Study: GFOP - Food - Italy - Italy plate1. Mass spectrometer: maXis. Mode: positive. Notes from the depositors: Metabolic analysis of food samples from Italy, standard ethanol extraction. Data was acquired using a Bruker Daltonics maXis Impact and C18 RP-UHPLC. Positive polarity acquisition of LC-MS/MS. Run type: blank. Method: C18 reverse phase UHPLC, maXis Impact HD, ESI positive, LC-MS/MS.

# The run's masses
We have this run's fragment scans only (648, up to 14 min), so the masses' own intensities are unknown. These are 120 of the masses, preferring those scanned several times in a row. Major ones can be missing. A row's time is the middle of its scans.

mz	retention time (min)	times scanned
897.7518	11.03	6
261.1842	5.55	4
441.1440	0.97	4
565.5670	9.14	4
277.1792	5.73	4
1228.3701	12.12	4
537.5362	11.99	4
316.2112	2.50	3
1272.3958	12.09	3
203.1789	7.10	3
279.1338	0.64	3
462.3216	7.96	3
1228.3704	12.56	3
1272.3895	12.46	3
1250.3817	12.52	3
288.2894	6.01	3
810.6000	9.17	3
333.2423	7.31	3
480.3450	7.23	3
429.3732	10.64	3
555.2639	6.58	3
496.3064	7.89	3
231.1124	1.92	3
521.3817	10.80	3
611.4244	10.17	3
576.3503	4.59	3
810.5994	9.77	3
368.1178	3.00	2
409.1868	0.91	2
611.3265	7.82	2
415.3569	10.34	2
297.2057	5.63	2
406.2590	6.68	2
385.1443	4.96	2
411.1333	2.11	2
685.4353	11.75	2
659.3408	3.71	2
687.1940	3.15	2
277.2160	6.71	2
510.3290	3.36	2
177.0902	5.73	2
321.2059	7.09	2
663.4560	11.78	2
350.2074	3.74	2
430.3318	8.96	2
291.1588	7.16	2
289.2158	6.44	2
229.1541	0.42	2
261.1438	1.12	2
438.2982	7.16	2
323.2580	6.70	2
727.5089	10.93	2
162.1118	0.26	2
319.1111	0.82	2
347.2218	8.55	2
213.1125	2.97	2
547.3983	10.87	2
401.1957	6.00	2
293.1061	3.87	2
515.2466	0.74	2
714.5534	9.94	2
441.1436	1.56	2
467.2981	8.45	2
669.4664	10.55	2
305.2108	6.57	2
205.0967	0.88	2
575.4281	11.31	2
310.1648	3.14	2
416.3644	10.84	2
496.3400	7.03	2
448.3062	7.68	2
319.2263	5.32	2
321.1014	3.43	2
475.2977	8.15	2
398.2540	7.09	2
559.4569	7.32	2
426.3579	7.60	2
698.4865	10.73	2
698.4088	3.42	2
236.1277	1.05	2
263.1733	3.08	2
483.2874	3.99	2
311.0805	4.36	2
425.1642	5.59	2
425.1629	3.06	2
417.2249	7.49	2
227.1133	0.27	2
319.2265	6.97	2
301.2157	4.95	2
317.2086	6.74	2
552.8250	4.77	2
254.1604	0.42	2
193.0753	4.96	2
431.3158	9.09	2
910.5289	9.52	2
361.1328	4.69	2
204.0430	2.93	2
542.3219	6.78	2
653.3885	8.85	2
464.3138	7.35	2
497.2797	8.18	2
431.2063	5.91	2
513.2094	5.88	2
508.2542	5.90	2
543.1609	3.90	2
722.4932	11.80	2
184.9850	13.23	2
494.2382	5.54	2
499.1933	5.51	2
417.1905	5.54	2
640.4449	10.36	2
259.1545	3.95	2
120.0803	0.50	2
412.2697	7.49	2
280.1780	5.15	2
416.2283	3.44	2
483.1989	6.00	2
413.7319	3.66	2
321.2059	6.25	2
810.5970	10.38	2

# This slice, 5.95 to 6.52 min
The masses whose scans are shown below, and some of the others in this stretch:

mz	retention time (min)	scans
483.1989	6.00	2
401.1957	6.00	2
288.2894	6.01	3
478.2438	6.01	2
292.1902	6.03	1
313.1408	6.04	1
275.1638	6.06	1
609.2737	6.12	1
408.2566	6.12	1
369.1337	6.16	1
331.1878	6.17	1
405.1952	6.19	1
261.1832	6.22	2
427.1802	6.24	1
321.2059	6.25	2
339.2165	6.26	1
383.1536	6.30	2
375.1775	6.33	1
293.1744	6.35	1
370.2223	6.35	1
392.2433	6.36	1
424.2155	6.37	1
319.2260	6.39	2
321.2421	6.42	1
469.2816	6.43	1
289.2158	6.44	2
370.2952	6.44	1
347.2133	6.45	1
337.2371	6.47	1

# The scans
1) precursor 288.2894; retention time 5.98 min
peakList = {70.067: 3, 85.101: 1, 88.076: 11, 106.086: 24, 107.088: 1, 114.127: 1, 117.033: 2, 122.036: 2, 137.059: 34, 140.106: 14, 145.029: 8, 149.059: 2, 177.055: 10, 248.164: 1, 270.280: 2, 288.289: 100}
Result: The ion is C17H38NO2+.

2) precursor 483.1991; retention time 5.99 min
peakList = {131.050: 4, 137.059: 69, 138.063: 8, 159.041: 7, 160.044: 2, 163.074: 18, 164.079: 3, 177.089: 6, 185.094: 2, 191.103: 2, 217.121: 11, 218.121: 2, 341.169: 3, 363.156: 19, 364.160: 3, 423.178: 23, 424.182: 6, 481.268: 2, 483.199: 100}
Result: Precursor loses C2H4O2 to 423.178. [M+Na]+ of C25H32O8; best candidate, uncertain: Diacetoxy-1,7-bis-(4-hydroxy-3-methoxy-phenyl)heptane, COc1cc(CCC(CC(CCc2ccc(O)c(OC)c2)OC(C)=O)OC(C)=O)ccc1O. Estimated probability 0.68. Class: Diarylheptanoids.
Ranked candidates for C25H32O8 [M+Na]+: Diacetoxy-1,7-bis-(4-hydroxy-3-methoxy-phenyl)heptane, COc1cc(CCC(CC(CCc2ccc(O)c(OC)c2)OC(C)=O)OC(C)=O)ccc1O 68% | other 32%

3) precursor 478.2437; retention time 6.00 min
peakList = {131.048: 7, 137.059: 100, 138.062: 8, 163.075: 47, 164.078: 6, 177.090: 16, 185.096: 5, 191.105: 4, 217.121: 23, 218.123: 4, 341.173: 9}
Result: Elutes with scan 2, and the two masses fit one molecule, C25H32O8, as [M+Na]+ there and [M+NH4]+ here. [M+NH4]+ of C25H32O8; best candidate, uncertain: Diacetoxy-1,7-bis-(4-hydroxy-3-methoxy-phenyl)heptane, COc1cc(CCC(CC(CCc2ccc(O)c(OC)c2)OC(C)=O)OC(C)=O)ccc1O. Estimated probability 0.60.
Ranked candidates for C25H32O8 [M+NH4]+: Diacetoxy-1,7-bis-(4-hydroxy-3-methoxy-phenyl)heptane, COc1cc(CCC(CC(CCc2ccc(O)c(OC)c2)OC(C)=O)OC(C)=O)ccc1O 60% | other 40%

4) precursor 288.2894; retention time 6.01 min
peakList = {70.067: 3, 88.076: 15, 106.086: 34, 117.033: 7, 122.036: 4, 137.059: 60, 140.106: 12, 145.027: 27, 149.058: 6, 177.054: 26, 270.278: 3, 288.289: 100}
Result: The ion is C17H38NO2+.

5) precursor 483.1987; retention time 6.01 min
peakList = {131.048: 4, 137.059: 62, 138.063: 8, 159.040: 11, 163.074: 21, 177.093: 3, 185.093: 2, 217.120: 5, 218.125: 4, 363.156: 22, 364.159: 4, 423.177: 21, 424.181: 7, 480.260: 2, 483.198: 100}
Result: Precursor loses C2H4O2 to 423.177. Assigned ions: 217.120 C12H18NaO2+, 163.074 C8H12NaO2+, 159.040 C8H8NaO2+, 137.059 C8H9O2+, 131.048 C9H7O+. [M+Na]+ of C25H32O8; best candidate, uncertain: Diacetoxy-1,7-bis-(4-hydroxy-3-methoxy-phenyl)heptane, COc1cc(CCC(CC(CCc2ccc(O)c(OC)c2)OC(C)=O)OC(C)=O)ccc1O. Estimated probability 0.68. Class: Diarylheptanoids.
Ranked candidates for C25H32O8 [M+Na]+: Diacetoxy-1,7-bis-(4-hydroxy-3-methoxy-phenyl)heptane, COc1cc(CCC(CC(CCc2ccc(O)c(OC)c2)OC(C)=O)OC(C)=O)ccc1O 68% | other 32%

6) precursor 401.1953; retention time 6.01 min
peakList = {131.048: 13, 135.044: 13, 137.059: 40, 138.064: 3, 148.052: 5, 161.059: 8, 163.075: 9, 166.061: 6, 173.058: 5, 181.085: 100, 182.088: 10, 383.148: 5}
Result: The ion is C23H29O6+. A better scan would help confirm this. Estimated probability 0.98.
Ranked candidates for C23H30O7 [M+H-H2O]+: COc1cc(CCC(O)CC(CCc2ccc(O)c(OC)c2)OC(C)=O)ccc1O 13% | other 87%

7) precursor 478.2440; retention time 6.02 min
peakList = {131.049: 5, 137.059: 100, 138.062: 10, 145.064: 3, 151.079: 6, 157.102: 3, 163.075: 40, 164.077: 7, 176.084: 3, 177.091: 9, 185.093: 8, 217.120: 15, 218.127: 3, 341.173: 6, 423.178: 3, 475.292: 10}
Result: Appears at about the same time as scan 2, and the two masses fit one molecule, C25H32O8, as [M+Na]+ there and [M+NH4]+ here. [M+NH4]+ of C25H32O8; best candidate, uncertain: Diacetoxy-1,7-bis-(4-hydroxy-3-methoxy-phenyl)heptane, COc1cc(CCC(CC(CCc2ccc(O)c(OC)c2)OC(C)=O)OC(C)=O)ccc1O. Estimated probability 0.59.
Ranked candidates for C25H32O8 [M+NH4]+: Diacetoxy-1,7-bis-(4-hydroxy-3-methoxy-phenyl)heptane, COc1cc(CCC(CC(CCc2ccc(O)c(OC)c2)OC(C)=O)OC(C)=O)ccc1O 59% | other 41%

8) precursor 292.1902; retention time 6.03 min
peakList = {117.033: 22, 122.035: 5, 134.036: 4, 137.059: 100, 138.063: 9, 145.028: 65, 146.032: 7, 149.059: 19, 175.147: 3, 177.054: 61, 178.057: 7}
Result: The ion is C17H26NO3+. Estimated probability 0.99.

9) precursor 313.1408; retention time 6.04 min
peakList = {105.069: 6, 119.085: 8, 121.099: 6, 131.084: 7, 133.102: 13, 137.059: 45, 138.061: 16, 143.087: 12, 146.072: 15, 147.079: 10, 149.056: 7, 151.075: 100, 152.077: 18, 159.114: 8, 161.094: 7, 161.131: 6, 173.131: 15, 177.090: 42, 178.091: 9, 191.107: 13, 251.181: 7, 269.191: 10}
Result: Ion formula probably C19H21O4+. The call may need more than this one scan. Estimated probability 0.61.

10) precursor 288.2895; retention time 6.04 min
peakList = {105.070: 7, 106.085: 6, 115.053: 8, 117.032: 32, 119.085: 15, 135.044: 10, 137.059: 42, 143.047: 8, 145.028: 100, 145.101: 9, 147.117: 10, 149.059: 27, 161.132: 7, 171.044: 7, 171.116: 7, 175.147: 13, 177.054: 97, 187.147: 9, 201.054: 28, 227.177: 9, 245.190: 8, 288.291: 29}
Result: The ion is C17H38NO2+.

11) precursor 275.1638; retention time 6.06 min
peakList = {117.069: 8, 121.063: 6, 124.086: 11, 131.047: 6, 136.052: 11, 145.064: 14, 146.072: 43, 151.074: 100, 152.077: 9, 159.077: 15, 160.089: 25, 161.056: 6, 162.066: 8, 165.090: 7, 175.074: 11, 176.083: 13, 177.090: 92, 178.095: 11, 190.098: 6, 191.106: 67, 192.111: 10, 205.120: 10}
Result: Fragments: 191.106 C12H15O2+, 177.090 C11H13O2+, 175.074 C11H11O2+, 151.074 C9H11O2+, 145.064 C10H9O+, 117.069 C9H9+. The ion is C17H23O3+. Estimated probability 0.99.

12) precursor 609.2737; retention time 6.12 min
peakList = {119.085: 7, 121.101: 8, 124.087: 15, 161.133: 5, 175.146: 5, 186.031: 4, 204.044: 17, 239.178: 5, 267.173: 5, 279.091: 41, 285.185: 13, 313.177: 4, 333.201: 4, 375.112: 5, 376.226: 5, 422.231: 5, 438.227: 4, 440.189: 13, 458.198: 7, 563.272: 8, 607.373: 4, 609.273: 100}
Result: Small ions: 161.133 C12H17+, 121.101 C9H13+, 119.085 C9H11+. No confident formula. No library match.

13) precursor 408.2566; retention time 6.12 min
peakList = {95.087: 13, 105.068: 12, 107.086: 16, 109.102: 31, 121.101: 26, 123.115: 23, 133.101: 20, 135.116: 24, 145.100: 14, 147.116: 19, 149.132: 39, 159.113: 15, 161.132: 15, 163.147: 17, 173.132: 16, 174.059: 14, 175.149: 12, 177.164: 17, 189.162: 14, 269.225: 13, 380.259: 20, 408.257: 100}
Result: The ion is C23H38NO3S+. Estimated probability 0.97.

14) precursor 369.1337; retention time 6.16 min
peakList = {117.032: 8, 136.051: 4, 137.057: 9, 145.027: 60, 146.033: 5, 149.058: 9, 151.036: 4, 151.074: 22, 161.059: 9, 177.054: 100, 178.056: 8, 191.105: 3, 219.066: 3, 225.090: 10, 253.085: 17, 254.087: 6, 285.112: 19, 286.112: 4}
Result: Level 2: curcumin | C21H20O6 | [M+H]+ | COc1cc(C=CC(=O)CC(=O)C=Cc2ccc(O)c(OC)c2)ccc1O Alternative with the same formula: COc1cc(C=CC(=O)C=C(O)C=Cc2ccc(O)c(OC)c2)ccc1O.

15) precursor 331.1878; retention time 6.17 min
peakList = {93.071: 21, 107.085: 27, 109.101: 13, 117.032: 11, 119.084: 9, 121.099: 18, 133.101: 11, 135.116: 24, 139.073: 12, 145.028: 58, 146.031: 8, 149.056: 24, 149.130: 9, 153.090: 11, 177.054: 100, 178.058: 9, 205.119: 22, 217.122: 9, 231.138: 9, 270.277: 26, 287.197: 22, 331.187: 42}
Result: Precursor loses CO2 to 287.197. Assigned ions: 287.197 C17H28NaO2+, 177.054 C10H9O3+, 149.056 C7H10NaO2+, 145.028 C9H5O2+, 135.116 C10H15+, 107.085 C8H11+. Ion formula probably C18H28NaO4+. Estimated probability 0.54.

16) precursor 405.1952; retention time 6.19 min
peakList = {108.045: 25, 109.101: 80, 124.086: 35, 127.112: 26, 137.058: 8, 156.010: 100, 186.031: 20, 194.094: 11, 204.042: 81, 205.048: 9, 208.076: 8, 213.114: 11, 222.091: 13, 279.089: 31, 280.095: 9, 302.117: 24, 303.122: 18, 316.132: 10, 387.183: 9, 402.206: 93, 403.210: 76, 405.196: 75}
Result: Small ions: 124.086 C6H10N3+, 109.101 C8H13+, 108.045 C6H6NO+. No confident formula. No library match.

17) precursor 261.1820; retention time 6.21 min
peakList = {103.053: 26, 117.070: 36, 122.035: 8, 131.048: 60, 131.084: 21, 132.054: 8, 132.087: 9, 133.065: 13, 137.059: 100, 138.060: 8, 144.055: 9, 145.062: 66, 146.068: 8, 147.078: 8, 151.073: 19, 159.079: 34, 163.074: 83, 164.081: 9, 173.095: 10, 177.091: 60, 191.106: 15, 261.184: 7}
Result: Fragment formulas: 177.091 C11H13O2+, 163.074 C10H11O2+, 159.079 C11H11O+, 137.059 C8H9O2+, 131.048 C9H7O+, 117.070 C9H9+. Ion formula probably C17H25O2+. Estimated probability 0.80.
Ranked candidates: Paradol, CCCCCCCC(=O)CCc1ccc(O)c(OC)c1 as [M+H-H2O]+ 18% | 7-methoxy-1,1,4a-trimethyl-3,4,9,9a-tetrahydro-2H-xanthene, COc1ccc2c(c1)CC1C(C)(C)CCCC1(C)O2 as [M+H]+ 4% | other 78%

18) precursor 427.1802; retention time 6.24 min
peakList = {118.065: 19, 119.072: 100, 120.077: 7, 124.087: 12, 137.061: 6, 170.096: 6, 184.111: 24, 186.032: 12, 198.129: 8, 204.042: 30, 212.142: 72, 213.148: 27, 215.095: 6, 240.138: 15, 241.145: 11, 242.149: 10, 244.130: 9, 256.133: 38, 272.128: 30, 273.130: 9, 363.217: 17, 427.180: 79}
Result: Small ions: 170.096 C12H12N+, 118.065 C8H8N+. Formula candidates: C22H27N4O3S+, score 0.24. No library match.

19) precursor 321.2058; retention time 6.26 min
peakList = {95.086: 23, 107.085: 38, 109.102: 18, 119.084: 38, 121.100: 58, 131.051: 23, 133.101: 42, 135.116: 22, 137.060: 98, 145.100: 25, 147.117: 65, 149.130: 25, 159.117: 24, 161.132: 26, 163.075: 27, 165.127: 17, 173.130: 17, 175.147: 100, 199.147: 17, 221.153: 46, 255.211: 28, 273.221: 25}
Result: Fragments: 175.147 C13H19+, 147.117 C11H15+, 137.060 C8H9O2+. Ion C19H29O4+, likely [M+H]+ of C19H28O4; structure open. Estimated probability 0.82.

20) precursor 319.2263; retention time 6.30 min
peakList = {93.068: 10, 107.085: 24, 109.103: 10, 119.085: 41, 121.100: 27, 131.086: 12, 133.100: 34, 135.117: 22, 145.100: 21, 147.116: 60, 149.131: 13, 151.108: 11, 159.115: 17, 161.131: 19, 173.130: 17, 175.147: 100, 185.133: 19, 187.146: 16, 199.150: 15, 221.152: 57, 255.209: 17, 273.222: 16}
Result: Fragments: 175.147 C13H19+, 147.116 C11H15+. The ion is C20H31O3+. Estimated probability 0.99.

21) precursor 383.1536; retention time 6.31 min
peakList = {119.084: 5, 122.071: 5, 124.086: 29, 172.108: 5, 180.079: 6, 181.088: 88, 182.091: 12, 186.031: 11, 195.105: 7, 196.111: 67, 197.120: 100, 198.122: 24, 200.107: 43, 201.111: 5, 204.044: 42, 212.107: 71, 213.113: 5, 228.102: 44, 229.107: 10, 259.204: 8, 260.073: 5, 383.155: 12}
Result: Fragments: 228.102 C14H14NO2+, 212.107 C14H14NO+, 200.107 C13H14NO+, 124.086 C6H10N3+. Ion formula probably C20H23N4O2S+. Estimated probability 0.78. Class: Benzene and substituted derivatives.

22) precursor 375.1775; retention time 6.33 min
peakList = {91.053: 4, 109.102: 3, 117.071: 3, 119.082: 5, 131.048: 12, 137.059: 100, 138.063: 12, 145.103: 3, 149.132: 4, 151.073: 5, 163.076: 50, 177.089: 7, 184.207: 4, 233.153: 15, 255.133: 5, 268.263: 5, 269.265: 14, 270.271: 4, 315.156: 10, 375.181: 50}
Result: [M+H]+ of C21H26O6; best candidate, uncertain: Hexahydrocurcumin, COc1cc(CCC(=O)CC(O)CCc2ccc(O)c(OC)c2)ccc1O. Estimated probability 0.51.
Ranked candidates for C21H26O6 [M+H]+: Hexahydrocurcumin, COc1cc(CCC(=O)CC(O)CCc2ccc(O)c(OC)c2)ccc1O 51% | COc1cc(CCC(=O)CC(O)CCc2ccc(O)c(CO)c2)ccc1O 3% | other 46%

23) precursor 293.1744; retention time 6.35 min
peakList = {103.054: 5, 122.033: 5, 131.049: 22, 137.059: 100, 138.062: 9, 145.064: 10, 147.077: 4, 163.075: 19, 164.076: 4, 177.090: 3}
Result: The ion is C17H25O4+. Estimated probability 1.00.

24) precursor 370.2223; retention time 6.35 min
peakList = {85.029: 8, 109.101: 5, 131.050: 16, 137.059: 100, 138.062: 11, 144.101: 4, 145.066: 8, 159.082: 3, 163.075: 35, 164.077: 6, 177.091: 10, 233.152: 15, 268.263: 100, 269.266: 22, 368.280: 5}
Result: Small ions: 109.101 C8H13+, 85.029 C4H5O2+. No confident formula. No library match.

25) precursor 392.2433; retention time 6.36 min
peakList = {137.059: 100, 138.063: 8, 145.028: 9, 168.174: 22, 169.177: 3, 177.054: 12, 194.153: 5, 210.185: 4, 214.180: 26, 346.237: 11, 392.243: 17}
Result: Precursor loses CH2O2 to 346.237. Peaks explained: 346.237 C21H32NO3+, 214.180 C12H24NO2+, 177.054 C10H9O3+, 168.174 C11H22N+, 145.028 C9H5O2+, 137.059 C8H9O2+. Ion C22H34NO5+, likely [M+H]+ of C22H33NO5; structure open. Estimated probability 0.80.

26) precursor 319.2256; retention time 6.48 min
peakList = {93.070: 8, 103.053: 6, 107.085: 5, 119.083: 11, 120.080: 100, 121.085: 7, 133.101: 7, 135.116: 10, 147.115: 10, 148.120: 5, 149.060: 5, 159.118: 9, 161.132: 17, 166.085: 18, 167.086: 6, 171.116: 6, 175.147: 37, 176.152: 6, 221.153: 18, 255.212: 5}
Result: Small ions: 171.116 C13H15+, 161.132 C12H17+, 135.116 C10H15+, 133.101 C10H13+, 93.070 C7H9+. No confident formula. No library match.

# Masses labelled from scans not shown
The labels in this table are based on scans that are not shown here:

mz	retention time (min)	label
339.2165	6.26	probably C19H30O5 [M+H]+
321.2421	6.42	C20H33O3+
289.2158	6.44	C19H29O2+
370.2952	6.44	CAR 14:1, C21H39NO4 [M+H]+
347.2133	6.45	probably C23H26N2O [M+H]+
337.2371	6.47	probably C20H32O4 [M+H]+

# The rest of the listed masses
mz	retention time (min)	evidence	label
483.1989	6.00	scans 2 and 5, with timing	probably [M+Na]+ of the molecule that gives 478.2438 (C25H32O8)
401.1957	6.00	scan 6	probably C23H29O6+
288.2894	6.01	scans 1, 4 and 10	probably C17H38NO2+
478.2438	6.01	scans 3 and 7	tentatively Diacetoxy-1,7-bis-(4-hydroxy-3-methoxy-phenyl)heptane, C25H32O8 [M+NH4]+
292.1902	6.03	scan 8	C17H26NO3+
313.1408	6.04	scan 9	tentatively C19H21O4+
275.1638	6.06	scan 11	C17H23O3+
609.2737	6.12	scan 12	unknown
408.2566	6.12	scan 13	C23H38NO3S+
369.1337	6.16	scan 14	putatively curcumin or an isomer, C21H20O6 [M+H]+
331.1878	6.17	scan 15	tentatively C18H28NaO4+
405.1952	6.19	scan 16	unknown
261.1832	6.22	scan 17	tentatively C17H25O2+
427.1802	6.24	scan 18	unknown
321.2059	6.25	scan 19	probably C19H28O4 [M+H]+
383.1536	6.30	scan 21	tentatively C20H23N4O2S+
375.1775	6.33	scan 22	tentatively Hexahydrocurcumin, C21H26O6 [M+H]+
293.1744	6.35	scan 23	C17H25O4+
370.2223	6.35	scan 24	unknown
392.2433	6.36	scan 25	probably C22H33NO5 [M+H]+
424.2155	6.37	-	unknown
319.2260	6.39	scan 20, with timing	probably [M+H-H2O]+ of the molecule that gives 337.2371 (C20H32O4)
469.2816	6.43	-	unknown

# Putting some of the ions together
- At 6.01 min, 2 masses probably come from one molecule, tentatively Diacetoxy-1,7-bis-(4-hydroxy-3-methoxy-phenyl)heptane (C25H32O8): 478.2438 [M+NH4]+ and 483.1989 [M+Na]+.
- At 6.47 min, 2 masses probably come from one molecule, C20H32O4: 337.2371 [M+H]+ and 319.2260 [M+H-H2O]+.